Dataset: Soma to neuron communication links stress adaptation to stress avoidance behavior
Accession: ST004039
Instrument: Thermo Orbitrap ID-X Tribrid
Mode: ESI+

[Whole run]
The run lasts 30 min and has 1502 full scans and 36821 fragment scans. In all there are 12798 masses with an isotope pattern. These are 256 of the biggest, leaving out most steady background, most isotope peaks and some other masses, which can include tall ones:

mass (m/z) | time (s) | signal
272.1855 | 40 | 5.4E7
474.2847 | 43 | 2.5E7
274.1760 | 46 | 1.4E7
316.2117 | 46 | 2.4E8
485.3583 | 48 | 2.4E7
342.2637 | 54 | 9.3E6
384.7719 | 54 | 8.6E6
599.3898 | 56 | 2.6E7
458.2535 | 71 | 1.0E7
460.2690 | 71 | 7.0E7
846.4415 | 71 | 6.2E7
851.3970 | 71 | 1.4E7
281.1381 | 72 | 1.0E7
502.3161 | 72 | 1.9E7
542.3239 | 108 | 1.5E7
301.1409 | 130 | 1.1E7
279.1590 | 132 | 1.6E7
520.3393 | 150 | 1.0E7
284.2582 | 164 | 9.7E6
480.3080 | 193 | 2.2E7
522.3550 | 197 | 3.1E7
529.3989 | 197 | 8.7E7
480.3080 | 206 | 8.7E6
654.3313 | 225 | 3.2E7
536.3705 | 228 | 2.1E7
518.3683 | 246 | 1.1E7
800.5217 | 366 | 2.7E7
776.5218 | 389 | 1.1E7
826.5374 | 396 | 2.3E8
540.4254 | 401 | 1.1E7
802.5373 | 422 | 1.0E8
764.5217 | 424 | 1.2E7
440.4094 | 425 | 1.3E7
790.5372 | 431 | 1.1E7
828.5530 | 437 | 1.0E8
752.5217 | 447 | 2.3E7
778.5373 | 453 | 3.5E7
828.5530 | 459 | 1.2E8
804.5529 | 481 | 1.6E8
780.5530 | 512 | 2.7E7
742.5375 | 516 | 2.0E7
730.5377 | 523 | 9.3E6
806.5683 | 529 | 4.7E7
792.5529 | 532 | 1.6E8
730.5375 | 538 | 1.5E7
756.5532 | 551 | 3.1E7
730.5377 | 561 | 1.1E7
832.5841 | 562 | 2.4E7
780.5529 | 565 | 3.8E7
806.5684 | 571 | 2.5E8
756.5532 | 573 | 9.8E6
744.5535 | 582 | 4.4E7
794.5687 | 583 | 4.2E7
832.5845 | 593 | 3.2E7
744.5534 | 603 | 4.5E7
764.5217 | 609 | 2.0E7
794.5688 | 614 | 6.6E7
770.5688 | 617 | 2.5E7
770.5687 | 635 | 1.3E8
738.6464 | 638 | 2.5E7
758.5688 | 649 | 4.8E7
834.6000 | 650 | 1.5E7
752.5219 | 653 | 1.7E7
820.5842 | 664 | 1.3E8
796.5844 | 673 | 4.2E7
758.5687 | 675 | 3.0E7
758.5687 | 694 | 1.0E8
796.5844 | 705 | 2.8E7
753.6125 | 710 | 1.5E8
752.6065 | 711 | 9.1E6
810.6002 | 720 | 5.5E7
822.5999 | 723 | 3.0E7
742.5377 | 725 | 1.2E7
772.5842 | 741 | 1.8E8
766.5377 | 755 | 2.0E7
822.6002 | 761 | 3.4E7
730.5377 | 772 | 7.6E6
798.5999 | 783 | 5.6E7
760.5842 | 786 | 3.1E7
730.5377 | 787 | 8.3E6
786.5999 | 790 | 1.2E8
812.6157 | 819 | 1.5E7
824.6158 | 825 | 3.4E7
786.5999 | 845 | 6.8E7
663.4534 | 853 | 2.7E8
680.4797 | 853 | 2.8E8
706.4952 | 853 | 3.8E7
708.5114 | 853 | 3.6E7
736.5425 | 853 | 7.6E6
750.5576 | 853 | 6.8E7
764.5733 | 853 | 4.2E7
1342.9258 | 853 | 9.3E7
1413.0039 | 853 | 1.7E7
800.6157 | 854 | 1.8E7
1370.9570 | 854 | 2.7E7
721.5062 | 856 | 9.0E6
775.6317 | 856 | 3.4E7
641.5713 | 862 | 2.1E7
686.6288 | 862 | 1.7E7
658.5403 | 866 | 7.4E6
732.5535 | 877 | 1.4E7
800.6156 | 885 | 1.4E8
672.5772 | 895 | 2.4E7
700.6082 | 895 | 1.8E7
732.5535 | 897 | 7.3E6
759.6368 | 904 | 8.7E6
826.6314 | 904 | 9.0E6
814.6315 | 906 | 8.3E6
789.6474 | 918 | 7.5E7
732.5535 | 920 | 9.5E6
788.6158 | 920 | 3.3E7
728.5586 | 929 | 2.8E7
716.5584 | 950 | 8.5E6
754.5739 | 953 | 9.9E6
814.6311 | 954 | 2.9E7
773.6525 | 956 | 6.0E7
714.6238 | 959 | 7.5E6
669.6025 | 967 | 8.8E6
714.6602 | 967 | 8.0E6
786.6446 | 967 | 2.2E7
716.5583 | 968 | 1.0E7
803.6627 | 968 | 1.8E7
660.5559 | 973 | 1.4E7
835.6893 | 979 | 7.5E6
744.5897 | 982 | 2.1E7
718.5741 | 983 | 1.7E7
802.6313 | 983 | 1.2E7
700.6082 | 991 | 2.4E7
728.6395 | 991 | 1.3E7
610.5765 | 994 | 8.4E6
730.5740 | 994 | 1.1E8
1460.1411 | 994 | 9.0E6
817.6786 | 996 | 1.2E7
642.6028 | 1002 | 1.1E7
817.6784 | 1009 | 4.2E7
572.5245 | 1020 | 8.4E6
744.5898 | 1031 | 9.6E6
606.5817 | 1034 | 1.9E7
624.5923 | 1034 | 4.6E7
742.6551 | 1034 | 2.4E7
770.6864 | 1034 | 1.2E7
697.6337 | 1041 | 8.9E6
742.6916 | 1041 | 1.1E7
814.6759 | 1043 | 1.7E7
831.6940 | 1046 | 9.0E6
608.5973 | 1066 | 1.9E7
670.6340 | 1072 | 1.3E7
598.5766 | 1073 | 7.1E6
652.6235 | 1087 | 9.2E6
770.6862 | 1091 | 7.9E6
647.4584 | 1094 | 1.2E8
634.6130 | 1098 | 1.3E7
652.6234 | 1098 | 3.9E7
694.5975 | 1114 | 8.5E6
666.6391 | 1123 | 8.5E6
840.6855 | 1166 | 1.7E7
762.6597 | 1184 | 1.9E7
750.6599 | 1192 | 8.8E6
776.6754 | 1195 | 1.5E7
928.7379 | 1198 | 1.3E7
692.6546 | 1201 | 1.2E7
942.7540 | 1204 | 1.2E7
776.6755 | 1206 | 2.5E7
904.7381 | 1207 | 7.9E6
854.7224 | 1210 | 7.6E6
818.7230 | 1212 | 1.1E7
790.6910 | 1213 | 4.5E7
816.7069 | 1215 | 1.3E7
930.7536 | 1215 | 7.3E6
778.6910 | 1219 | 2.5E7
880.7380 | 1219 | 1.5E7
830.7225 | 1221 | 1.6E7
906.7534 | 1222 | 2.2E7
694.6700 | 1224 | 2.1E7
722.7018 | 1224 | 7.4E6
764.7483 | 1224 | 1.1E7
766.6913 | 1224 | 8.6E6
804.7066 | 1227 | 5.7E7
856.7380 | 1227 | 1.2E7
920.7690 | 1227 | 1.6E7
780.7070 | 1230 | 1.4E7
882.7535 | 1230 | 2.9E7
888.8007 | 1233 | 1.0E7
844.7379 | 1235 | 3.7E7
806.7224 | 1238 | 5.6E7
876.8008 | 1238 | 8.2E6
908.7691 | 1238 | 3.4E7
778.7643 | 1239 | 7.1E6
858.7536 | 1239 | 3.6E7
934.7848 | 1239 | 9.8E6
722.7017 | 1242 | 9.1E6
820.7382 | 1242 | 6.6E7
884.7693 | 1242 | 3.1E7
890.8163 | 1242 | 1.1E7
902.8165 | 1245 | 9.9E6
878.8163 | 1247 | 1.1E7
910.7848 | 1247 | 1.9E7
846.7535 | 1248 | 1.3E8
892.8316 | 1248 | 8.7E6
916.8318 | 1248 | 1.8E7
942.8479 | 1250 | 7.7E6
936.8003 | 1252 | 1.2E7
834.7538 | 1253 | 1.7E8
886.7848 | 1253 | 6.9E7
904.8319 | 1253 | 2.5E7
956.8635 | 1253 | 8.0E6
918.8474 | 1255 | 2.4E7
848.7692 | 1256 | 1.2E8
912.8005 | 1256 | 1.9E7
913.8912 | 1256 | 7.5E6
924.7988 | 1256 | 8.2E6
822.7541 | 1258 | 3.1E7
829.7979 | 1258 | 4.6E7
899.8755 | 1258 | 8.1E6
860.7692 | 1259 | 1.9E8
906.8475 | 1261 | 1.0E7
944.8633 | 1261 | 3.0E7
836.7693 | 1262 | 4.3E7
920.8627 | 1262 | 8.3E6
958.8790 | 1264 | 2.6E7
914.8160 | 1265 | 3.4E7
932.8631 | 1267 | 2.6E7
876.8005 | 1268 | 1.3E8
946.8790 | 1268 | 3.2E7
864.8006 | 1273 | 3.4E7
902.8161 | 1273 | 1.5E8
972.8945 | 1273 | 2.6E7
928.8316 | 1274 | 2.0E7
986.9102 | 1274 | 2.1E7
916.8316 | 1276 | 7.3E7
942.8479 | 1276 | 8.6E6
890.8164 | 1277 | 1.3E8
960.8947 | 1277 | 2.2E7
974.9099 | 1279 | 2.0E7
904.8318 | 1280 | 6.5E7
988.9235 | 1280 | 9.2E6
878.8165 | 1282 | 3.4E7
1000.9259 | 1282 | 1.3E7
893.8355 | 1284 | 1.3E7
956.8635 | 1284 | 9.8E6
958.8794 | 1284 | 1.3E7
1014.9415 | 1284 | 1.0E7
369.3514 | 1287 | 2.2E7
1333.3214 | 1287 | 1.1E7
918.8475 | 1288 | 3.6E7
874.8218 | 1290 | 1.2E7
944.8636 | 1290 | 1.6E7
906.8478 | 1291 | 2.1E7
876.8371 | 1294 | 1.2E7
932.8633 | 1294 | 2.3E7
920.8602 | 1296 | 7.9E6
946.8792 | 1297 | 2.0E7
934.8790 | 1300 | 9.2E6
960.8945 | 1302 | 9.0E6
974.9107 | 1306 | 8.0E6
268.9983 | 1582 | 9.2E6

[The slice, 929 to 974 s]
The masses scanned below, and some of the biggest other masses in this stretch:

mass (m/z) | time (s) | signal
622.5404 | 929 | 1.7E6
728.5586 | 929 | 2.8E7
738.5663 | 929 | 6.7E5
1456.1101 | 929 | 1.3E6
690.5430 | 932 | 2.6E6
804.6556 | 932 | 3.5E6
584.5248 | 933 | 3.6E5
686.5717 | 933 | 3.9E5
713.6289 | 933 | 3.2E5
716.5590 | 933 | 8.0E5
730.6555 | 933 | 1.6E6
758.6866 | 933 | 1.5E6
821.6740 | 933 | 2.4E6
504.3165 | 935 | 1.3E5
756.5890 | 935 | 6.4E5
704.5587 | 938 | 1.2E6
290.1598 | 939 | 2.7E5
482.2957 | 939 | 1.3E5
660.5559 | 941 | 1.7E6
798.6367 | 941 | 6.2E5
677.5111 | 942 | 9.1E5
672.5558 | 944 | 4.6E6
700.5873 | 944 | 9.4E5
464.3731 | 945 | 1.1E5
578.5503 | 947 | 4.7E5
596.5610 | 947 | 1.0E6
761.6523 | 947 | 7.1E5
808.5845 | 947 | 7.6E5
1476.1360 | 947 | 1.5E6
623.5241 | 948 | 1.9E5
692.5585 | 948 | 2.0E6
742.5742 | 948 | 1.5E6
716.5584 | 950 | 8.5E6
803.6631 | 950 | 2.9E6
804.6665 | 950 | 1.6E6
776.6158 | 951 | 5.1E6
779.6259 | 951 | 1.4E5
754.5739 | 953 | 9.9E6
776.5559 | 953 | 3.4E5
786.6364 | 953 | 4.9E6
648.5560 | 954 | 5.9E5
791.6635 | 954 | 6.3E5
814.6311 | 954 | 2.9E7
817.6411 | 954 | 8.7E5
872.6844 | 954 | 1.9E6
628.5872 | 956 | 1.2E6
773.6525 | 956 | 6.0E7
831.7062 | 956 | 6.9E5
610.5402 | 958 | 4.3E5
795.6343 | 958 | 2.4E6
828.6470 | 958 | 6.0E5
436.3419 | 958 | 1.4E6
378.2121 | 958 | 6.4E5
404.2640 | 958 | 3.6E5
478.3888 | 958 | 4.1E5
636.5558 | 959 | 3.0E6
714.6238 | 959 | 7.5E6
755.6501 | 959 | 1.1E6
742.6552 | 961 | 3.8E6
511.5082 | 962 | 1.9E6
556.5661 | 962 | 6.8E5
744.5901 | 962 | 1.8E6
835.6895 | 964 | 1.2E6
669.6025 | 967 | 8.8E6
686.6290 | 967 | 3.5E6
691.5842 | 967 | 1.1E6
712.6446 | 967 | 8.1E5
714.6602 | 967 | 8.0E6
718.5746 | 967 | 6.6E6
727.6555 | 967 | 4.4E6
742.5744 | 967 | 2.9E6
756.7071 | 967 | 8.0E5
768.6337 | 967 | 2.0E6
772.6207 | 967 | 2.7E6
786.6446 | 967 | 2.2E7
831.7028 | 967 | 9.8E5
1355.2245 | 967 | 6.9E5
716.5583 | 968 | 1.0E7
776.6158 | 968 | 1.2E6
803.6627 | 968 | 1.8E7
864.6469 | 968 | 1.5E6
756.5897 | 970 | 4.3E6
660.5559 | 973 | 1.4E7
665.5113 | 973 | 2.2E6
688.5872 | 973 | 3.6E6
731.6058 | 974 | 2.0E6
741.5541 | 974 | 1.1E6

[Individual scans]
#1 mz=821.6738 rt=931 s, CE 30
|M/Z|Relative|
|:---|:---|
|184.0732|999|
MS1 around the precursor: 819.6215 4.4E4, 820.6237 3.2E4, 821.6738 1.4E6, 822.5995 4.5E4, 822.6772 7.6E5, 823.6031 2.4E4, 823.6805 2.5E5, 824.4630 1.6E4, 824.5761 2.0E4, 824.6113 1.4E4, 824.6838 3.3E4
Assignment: Ion formula C45H94N2O8P+; adduct and structure open. Estimated probability 0.98.

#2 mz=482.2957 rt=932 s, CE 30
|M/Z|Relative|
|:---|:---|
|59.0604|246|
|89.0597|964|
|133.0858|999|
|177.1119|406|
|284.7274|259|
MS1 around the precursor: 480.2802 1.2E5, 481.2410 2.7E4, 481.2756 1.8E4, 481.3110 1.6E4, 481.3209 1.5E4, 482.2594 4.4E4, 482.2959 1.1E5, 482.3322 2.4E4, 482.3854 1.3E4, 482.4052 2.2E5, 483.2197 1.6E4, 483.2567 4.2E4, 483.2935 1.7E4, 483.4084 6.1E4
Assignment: Ion formula C22H44NO10+; adduct and structure open. This scan alone may not settle the call. Estimated probability 0.95. The spectrum may be mixed.

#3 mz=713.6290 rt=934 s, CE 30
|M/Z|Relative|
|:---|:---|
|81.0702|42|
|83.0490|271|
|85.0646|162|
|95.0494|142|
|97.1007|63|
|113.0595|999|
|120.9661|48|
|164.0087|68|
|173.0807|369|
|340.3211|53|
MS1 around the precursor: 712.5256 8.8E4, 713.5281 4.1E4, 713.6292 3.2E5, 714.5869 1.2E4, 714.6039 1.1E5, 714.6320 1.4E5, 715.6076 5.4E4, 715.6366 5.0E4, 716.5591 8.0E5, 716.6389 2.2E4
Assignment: Best formula C43H84O7 as [M+H]+; not identified further.

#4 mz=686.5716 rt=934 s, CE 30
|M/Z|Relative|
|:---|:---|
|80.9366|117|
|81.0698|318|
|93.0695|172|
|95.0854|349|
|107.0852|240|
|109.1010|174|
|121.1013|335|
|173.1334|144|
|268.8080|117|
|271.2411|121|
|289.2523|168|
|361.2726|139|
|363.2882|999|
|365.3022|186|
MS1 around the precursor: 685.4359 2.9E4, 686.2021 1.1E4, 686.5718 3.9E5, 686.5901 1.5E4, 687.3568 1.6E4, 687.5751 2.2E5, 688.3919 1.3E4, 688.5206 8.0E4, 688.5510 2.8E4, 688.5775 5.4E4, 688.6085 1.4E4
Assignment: Ion formula probably C43H76NO5+.

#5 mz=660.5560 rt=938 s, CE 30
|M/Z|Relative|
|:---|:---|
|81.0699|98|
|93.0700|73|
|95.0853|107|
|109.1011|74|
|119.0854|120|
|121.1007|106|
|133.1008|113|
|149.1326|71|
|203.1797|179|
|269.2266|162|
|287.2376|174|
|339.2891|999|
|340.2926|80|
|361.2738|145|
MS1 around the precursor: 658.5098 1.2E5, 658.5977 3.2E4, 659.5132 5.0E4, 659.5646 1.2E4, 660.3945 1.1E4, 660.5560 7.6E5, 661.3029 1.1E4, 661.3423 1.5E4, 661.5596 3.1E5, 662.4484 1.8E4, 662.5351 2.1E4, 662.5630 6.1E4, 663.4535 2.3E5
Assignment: Ion formula probably C41H74NO5+.

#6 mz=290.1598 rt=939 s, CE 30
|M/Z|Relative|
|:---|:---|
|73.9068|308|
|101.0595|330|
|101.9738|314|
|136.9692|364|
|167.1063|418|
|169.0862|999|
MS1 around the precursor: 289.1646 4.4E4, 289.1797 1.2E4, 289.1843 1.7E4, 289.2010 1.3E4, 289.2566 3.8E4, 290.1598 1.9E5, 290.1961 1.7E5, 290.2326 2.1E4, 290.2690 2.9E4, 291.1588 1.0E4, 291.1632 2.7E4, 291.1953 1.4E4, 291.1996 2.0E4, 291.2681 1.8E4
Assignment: C13H24NO6+; most likely C13H20O6 as [M+NH4]+. No structure assigned. This scan alone may not settle the call. Estimated probability 0.86. The spectrum may be mixed.

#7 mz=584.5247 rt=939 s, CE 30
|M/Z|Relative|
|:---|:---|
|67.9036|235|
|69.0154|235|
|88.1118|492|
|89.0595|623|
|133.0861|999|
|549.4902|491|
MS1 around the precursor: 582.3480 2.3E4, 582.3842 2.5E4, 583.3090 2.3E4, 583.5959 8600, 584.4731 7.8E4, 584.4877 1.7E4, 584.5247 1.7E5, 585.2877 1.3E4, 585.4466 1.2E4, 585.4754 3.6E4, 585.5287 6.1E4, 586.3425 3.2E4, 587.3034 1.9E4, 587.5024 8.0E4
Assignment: Ion formula probably C35H70NO5+. Estimated probability 0.86. Class: Glycerolipids.

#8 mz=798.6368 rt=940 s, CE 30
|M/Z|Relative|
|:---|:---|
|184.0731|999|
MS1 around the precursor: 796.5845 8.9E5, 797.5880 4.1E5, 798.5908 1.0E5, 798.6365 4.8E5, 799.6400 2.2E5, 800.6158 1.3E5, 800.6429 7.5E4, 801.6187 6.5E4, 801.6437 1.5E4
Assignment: C46H89NO7P+; most likely C46H88NO7P as [M+H]+. No structure assigned. Estimated probability 0.99. Class: Glycerophospholipids.

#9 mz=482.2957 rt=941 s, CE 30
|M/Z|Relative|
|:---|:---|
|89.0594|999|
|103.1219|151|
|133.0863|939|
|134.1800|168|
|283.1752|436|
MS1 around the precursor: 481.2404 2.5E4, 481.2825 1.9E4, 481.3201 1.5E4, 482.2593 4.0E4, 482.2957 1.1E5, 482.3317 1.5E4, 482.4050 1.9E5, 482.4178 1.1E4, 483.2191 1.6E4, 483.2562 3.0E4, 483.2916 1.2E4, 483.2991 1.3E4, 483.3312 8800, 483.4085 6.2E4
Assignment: Ion formula C22H44NO10+; adduct and structure open. This scan alone may not settle the call. Estimated probability 0.95. The spectrum may be mixed.

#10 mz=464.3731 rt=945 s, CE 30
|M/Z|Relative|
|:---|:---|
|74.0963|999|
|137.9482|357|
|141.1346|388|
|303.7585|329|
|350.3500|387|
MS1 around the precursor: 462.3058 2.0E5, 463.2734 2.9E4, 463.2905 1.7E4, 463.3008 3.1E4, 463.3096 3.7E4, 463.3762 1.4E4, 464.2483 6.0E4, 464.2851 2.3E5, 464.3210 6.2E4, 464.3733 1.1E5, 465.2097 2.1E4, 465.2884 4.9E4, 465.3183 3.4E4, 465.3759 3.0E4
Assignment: Ion formula probably C28H50NO4+. Some main peaks are unassigned, so the spectrum may be mixed. The spectrum may be mixed.

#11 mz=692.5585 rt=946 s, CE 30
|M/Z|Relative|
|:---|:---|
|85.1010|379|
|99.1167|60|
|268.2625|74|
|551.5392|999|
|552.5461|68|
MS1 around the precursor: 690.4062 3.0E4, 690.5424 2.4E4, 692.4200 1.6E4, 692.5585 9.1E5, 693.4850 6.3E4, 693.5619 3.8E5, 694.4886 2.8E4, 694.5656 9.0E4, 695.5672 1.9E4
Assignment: Ion formula C38H79NO7P+; adduct and structure open. Estimated probability 0.96.

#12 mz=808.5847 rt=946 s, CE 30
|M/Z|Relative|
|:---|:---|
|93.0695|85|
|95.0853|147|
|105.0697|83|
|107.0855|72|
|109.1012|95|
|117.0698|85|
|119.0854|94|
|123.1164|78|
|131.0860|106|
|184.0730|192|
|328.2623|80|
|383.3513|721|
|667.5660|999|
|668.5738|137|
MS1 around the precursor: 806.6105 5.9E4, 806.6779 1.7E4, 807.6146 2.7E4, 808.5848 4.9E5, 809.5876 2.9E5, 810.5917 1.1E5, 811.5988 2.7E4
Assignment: Ion formula C46H83NO8P+; adduct and structure open. Estimated probability 1.00.

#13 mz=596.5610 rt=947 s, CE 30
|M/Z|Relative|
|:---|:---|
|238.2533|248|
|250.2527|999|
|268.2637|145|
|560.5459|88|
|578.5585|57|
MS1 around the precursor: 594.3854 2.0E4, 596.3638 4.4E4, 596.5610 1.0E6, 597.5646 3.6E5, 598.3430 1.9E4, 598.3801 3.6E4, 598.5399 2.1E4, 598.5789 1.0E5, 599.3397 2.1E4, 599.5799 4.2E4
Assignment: Probably Cer 37:1;O3, C37H73NO4, as [M+H]+. Estimated probability 0.88.

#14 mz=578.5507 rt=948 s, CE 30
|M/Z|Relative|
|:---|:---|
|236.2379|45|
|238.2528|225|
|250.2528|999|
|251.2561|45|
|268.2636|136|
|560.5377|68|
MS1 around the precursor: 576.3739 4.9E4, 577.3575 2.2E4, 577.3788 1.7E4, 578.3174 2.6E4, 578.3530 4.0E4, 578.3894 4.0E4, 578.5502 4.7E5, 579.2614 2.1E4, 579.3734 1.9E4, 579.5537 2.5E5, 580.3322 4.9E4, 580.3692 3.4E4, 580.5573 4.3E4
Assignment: Elutes with scan 13, and the two masses fit one molecule, C37H73NO4, as [M+H]+ there and [M+H-H2O]+ here. So this ion is probably C37H72NO3+.

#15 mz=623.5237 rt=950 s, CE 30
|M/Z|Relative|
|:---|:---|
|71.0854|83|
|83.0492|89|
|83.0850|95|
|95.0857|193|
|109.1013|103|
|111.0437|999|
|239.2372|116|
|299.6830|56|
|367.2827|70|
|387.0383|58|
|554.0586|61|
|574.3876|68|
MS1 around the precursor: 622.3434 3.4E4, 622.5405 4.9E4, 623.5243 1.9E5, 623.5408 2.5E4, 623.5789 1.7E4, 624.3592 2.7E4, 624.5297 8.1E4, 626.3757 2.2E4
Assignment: C38H71O6+; most likely C38H70O6 as [M+H]+. No structure assigned. Estimated probability 0.72.
Ranked candidates:
- 0.46 CCCCCCCCCCCCCCCC(=O)OC1COC2C(OC(=O)CCCCCCCCCCCCCCC)COC12 as [M+H]+
- 0.10 CC(C)CCCCCCCCCCCCC(=O)OC(CO)C1OCC(O)C1OC(=O)CCCCCCCCCCCCC(C)C as [M+H-H2O]+
- 0.08 CCCCCCCCCCCCCCCC(=O)OC(CO)C1OCC(O)C1OC(=O)CCCCCCCCCCCCCCC as [M+H-H2O]+
- 0.36 not listed

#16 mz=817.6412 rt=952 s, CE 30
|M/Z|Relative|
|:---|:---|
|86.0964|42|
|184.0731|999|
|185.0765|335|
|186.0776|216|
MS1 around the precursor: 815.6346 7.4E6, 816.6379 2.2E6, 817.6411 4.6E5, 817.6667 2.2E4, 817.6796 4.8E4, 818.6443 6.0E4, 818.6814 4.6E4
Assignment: Ion formula C45H90N2O8P+; adduct and structure open. This ion alone may not settle the call. Estimated probability 0.93.

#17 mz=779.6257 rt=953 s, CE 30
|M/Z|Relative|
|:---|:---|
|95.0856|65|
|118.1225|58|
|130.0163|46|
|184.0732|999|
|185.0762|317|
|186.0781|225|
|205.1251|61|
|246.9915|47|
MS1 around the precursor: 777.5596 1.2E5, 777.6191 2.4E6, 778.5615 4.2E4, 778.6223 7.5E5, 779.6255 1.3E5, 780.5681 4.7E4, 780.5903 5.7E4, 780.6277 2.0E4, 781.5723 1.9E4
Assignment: By mass alone: 118.1225 C6H16NO+, 95.0856 C7H11+. No formula scored well. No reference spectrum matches.

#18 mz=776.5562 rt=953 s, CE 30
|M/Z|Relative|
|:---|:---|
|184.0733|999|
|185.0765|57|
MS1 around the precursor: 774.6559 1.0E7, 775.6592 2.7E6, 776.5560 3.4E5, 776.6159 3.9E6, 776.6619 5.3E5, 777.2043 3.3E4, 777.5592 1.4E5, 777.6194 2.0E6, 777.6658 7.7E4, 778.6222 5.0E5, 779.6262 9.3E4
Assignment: Ion formula C43H80NNaO7P+; adduct and structure open. This ion alone may not settle the call. Estimated probability 0.98.

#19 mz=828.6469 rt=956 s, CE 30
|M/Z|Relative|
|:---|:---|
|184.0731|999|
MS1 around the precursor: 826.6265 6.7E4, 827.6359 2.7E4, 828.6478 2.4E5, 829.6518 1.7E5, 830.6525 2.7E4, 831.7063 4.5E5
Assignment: Ion formula probably C47H91NO8P+.

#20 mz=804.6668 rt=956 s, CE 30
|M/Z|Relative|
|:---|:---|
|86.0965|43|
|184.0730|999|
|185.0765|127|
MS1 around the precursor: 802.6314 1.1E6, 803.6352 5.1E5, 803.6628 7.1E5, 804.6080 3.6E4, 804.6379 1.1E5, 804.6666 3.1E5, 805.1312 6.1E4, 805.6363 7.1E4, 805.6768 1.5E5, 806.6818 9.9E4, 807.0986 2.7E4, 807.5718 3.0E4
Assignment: Ion formula probably C45H92N2O7P+. What was isolated is the M+1 isotope of that ion. Estimated probability 0.70.

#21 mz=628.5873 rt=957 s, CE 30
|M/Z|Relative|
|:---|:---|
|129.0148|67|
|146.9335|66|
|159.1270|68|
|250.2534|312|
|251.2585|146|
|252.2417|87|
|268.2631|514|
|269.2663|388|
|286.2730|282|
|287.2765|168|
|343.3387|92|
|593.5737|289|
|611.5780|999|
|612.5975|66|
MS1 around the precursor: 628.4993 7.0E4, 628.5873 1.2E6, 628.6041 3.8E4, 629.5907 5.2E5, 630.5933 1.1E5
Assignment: Ion formula probably C38H78NO5+. Some main peaks are unassigned, so the spectrum may be mixed.

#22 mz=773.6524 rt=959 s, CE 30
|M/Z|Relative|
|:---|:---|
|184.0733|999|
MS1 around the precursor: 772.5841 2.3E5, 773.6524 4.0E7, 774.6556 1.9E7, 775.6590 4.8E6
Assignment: Lipid SM 39:1;O2 (C44H89N2O6P, [M+H]+); chains and positions are not fixed. Estimated probability 0.97.

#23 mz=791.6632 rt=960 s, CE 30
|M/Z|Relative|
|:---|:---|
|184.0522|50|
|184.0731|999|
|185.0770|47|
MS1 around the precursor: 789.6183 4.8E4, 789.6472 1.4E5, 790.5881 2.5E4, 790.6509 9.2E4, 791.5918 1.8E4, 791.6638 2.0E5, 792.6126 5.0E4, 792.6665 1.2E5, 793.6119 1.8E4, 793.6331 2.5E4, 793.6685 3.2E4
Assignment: Ion formula probably C44H92N2O7P+. Estimated probability 0.72.

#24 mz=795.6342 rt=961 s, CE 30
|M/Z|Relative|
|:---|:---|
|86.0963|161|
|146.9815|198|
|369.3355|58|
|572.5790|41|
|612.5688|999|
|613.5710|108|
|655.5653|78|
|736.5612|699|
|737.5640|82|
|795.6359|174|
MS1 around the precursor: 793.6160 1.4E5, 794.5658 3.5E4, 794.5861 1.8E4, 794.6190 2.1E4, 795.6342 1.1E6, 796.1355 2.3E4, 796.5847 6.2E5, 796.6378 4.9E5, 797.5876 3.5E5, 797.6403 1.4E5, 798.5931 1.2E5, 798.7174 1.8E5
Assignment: Comes out with scan 22, and the two masses fit one molecule, C44H89N2O6P, as [M+H]+ there and [M+Na]+ here. So this ion is probably C44H89N2NaO6P+.

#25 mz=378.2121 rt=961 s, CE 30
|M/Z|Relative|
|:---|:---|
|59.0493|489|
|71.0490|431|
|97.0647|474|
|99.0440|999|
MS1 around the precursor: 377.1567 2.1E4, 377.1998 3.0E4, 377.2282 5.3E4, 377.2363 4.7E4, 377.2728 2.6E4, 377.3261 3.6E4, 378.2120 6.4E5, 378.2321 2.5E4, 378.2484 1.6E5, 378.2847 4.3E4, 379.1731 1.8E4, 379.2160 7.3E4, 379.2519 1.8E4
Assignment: C17H32NO8+; most likely C17H28O8 as [M+NH4]+. No structure assigned. This scan alone may not settle the call. Estimated probability 0.86.
Ranked candidates for C17H28O8 [M+NH4]+:
- 0.34 C(OCC(COCC1CO1)(COCC1CO1)COCC1CO1)C1CO1
- 0.05 CCC(=O)OCC(COC(=O)CC)(COC(=O)CC)COC(=O)CC
- 0.61 not listed

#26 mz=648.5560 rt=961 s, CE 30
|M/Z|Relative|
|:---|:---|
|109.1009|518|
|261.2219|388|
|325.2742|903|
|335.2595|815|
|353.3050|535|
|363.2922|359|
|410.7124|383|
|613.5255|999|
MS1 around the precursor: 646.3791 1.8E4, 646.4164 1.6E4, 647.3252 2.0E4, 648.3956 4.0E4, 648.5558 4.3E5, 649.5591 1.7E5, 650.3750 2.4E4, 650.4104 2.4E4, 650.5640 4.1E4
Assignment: Ion formula C40H74NO5+; adduct and structure open.

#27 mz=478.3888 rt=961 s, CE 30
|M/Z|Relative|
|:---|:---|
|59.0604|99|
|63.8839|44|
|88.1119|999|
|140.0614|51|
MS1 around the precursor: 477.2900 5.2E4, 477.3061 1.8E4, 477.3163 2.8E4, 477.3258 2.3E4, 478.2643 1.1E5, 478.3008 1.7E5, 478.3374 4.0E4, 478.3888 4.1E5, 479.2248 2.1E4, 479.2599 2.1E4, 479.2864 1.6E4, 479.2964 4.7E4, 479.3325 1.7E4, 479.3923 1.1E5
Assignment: Ion formula probably C29H52NO4+. Estimated probability 0.65. Class: Steroids and steroid derivatives.

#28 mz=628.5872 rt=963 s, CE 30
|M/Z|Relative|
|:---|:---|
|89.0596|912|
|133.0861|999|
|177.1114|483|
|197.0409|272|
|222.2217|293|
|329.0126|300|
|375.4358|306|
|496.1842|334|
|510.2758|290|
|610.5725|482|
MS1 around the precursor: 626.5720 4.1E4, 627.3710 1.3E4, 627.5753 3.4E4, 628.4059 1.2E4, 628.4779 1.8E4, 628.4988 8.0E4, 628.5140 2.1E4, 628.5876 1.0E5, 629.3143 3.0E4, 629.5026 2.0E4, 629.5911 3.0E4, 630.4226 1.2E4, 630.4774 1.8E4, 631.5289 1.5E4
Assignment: A weak lead: Cer 38:0;O4, C38H77NO5, [M+H]+. Estimated probability 0.57. The spectrum may be mixed.

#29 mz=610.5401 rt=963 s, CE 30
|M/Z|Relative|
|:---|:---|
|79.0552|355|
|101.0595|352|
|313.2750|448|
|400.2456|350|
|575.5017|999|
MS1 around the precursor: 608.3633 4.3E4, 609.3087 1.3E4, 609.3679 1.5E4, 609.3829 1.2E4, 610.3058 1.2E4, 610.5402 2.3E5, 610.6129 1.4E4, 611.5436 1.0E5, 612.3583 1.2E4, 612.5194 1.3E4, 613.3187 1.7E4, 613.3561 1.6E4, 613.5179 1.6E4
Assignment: Mass differences fit H2O + NH3 to 575.5017. Ion formula probably C37H72NO5+. Estimated probability 0.72. Class: Glycerolipids.

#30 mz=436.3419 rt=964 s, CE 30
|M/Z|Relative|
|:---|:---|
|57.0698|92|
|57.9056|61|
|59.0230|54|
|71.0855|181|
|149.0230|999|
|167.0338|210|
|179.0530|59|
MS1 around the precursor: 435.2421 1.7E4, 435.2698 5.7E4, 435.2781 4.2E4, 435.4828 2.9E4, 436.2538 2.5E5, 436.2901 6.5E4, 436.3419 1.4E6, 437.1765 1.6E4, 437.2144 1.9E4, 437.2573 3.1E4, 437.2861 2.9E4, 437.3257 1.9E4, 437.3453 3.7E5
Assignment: C26H46NO4+; most likely C26H42O4 as [M+NH4]+. No structure assigned. Estimated probability 0.92.
Ranked candidates for C26H42O4 [M+NH4]+:
- 0.11 Dinonyl phthalate, CCCCCCCCCOC(=O)c1ccccc1C(=O)OCCCCCCCCC
- 0.05 Octyl decyl phthalate, CCCCCCCCCCOC(=O)c1ccccc1C(=O)OCCCCCCCC
- 0.04 1-O-heptyl 2-O-undecyl benzene-1,2-dicarboxylate, CCCCCCCCCCCOC(=O)c1ccccc1C(=O)OCCCCCCC
- 0.03 bis(2-ethylheptyl) benzene-1,2-dicarboxylate, CCCCCC(CC)COC(=O)c1ccccc1C(=O)OCC(CC)CCCCC
- 0.77 not listed

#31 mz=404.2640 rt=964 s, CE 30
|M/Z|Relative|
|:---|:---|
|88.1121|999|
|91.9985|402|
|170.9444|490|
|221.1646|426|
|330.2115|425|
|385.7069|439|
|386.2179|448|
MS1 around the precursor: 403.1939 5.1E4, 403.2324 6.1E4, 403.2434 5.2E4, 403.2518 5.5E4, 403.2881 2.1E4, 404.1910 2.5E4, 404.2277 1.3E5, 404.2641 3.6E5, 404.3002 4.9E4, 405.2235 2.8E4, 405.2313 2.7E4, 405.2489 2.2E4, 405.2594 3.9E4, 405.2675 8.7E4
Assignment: Ion formula probably C20H38NO7+. This ion alone may not settle the call. Some main peaks are unassigned, so the spectrum may be mixed.

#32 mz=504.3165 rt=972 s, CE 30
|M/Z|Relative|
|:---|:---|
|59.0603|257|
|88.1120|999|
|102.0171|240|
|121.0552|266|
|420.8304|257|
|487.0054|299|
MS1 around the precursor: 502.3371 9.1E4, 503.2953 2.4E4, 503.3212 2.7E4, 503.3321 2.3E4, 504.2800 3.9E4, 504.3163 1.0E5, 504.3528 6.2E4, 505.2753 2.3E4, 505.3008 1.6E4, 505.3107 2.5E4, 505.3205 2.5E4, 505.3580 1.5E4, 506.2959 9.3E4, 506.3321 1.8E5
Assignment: By mass alone: 88.1120 C5H14N+, 59.0603 C2H7N2+. No formula scored well. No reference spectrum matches.

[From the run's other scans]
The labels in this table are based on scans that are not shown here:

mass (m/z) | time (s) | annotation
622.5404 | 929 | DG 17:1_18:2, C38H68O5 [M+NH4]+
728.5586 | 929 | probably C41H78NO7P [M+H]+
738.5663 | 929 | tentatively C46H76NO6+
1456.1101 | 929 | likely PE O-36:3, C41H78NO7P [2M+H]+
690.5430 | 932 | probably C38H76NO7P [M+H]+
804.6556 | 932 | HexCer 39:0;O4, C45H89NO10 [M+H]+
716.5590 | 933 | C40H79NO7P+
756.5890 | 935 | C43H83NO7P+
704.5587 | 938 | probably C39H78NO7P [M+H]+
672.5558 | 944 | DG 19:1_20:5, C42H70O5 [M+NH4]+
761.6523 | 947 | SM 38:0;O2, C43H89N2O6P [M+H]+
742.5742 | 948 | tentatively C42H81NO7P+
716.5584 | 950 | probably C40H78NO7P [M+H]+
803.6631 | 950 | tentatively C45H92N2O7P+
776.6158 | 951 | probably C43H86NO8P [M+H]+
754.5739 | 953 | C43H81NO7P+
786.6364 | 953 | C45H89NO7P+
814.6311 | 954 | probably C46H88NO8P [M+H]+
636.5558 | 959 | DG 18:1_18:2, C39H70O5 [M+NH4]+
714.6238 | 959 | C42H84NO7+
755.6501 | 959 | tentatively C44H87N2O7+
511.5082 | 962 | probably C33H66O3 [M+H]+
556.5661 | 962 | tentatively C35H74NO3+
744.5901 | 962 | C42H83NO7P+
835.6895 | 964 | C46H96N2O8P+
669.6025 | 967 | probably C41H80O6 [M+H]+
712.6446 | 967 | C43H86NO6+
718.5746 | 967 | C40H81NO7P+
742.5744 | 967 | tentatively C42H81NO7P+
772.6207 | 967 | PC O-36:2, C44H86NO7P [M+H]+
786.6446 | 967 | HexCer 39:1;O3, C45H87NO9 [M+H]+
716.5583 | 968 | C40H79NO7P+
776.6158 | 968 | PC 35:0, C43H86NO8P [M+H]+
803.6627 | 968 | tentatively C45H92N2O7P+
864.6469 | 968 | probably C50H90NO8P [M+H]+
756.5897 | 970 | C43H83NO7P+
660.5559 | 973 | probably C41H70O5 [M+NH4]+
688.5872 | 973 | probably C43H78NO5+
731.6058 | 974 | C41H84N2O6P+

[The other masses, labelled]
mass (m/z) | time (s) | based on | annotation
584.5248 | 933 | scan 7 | tentatively C35H70NO5+
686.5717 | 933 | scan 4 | tentatively C43H76NO5+
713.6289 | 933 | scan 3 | probably C43H84O7 [M+H]+
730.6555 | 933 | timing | probably [M+NH4]+ of the molecule that gives 713.6289 (C43H84O7)
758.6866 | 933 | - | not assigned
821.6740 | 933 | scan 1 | C45H94N2O8P+
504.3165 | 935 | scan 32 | not assigned
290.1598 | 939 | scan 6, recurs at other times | probably C13H20O6 [M+NH4]+ (the spectrum may be mixed) (perhaps background, or a peak's tail)
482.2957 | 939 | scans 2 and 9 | probably C22H44NO10+ (the spectrum may be mixed)
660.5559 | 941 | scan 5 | tentatively C41H74NO5+
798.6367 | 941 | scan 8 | probably C46H88NO7P [M+H]+
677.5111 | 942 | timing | probably [M+Na]+ of the molecule that gives 672.5558 (DG 19:1_20:5)
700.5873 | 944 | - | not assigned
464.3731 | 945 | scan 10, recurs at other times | tentatively C28H50NO4+ (the spectrum may be mixed) (perhaps background, or a peak's tail)
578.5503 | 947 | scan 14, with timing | probably [M+H-H2O]+ of the molecule that gives 596.5610 (likely Cer 37:1;O3)
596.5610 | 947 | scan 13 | likely Cer 37:1;O3, C37H73NO4 [M+H]+
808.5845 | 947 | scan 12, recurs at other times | C46H83NO8P+ (perhaps background, or a peak's tail)
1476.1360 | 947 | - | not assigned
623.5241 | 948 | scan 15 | probably C38H70O6 [M+H]+
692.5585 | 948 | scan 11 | C38H79NO7P+
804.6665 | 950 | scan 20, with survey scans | probably an isotope peak of 803.6631
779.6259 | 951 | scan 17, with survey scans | probably an isotope peak of 776.6158
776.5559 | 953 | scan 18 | probably C43H80NNaO7P+
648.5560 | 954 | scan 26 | probably C40H74NO5+
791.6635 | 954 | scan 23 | tentatively C44H92N2O7P+
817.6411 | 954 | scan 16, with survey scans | probably an isotope peak of 814.6311, and not the ion that its scan alone suggests
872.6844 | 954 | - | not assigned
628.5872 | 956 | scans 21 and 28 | tentatively Cer 38:0;O4, C38H77NO5 [M+H]+ (the spectrum may be mixed)
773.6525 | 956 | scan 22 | SM 39:1;O2, C44H89N2O6P [M+H]+
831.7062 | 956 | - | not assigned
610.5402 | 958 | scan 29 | tentatively C37H72NO5+
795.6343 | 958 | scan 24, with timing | probably [M+Na]+ of the molecule that gives 773.6525 (SM 39:1;O2)
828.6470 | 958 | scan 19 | tentatively C47H91NO8P+
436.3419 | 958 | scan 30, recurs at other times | probably C26H42O4 [M+NH4]+ (perhaps background, or a peak's tail)
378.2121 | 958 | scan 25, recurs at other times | probably C17H28O8 [M+NH4]+ (perhaps background, or a peak's tail)
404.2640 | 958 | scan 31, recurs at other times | tentatively C20H38NO7+ (the spectrum may be mixed) (perhaps background, or a peak's tail)
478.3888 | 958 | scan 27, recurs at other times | tentatively C29H52NO4+ (perhaps background, or a peak's tail)
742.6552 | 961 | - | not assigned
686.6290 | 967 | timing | probably [M+NH4]+ of the molecule that gives 669.6025 (C41H80O6)
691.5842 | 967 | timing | probably [M+Na]+ of the molecule that gives 669.6025 (C41H80O6)
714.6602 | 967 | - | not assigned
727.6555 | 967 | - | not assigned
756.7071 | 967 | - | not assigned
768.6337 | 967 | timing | probably [M+H-H2O]+ of the molecule that gives 786.6446 (HexCer 39:1;O3)
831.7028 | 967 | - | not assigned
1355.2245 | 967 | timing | probably [2M+NH4]+ of the molecule that gives 669.6025 (C41H80O6)
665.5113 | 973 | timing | probably [M+Na]+ of the molecule that gives 660.5559 (C41H70O5)
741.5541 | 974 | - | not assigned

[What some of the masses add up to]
- At 933 s, 2 masses probably come from one molecule, C43H84O7: 713.6289 [M+H]+ and 730.6555 [M+NH4]+.
- At 944 s, 2 masses probably come from one molecule, DG 19:1_20:5 (C42H70O5): 672.5558 [M+NH4]+ and 677.5111 [M+Na]+.
- At 947 s, 2 masses probably come from one molecule, likely Cer 37:1;O3 (C37H73NO4): 596.5610 [M+H]+ and 578.5503 [M+H-H2O]+.
- At 956 s, 2 masses probably come from one molecule, SM 39:1;O2 (C44H89N2O6P): 773.6525 [M+H]+ and 795.6343 [M+Na]+.
- At 967 s, 2 masses probably come from one molecule, HexCer 39:1;O3 (C45H87NO9): 786.6446 [M+H]+ and 768.6337 [M+H-H2O]+.
- At 967 s, 4 masses probably come from one molecule, C41H80O6: 669.6025 [M+H]+, 691.5842 [M+Na]+, 686.6290 [M+NH4]+ and 1355.2245 [2M+NH4]+.
- At 973 s, 2 masses probably come from one molecule, C41H70O5: 660.5559 [M+NH4]+ and 665.5113 [M+Na]+.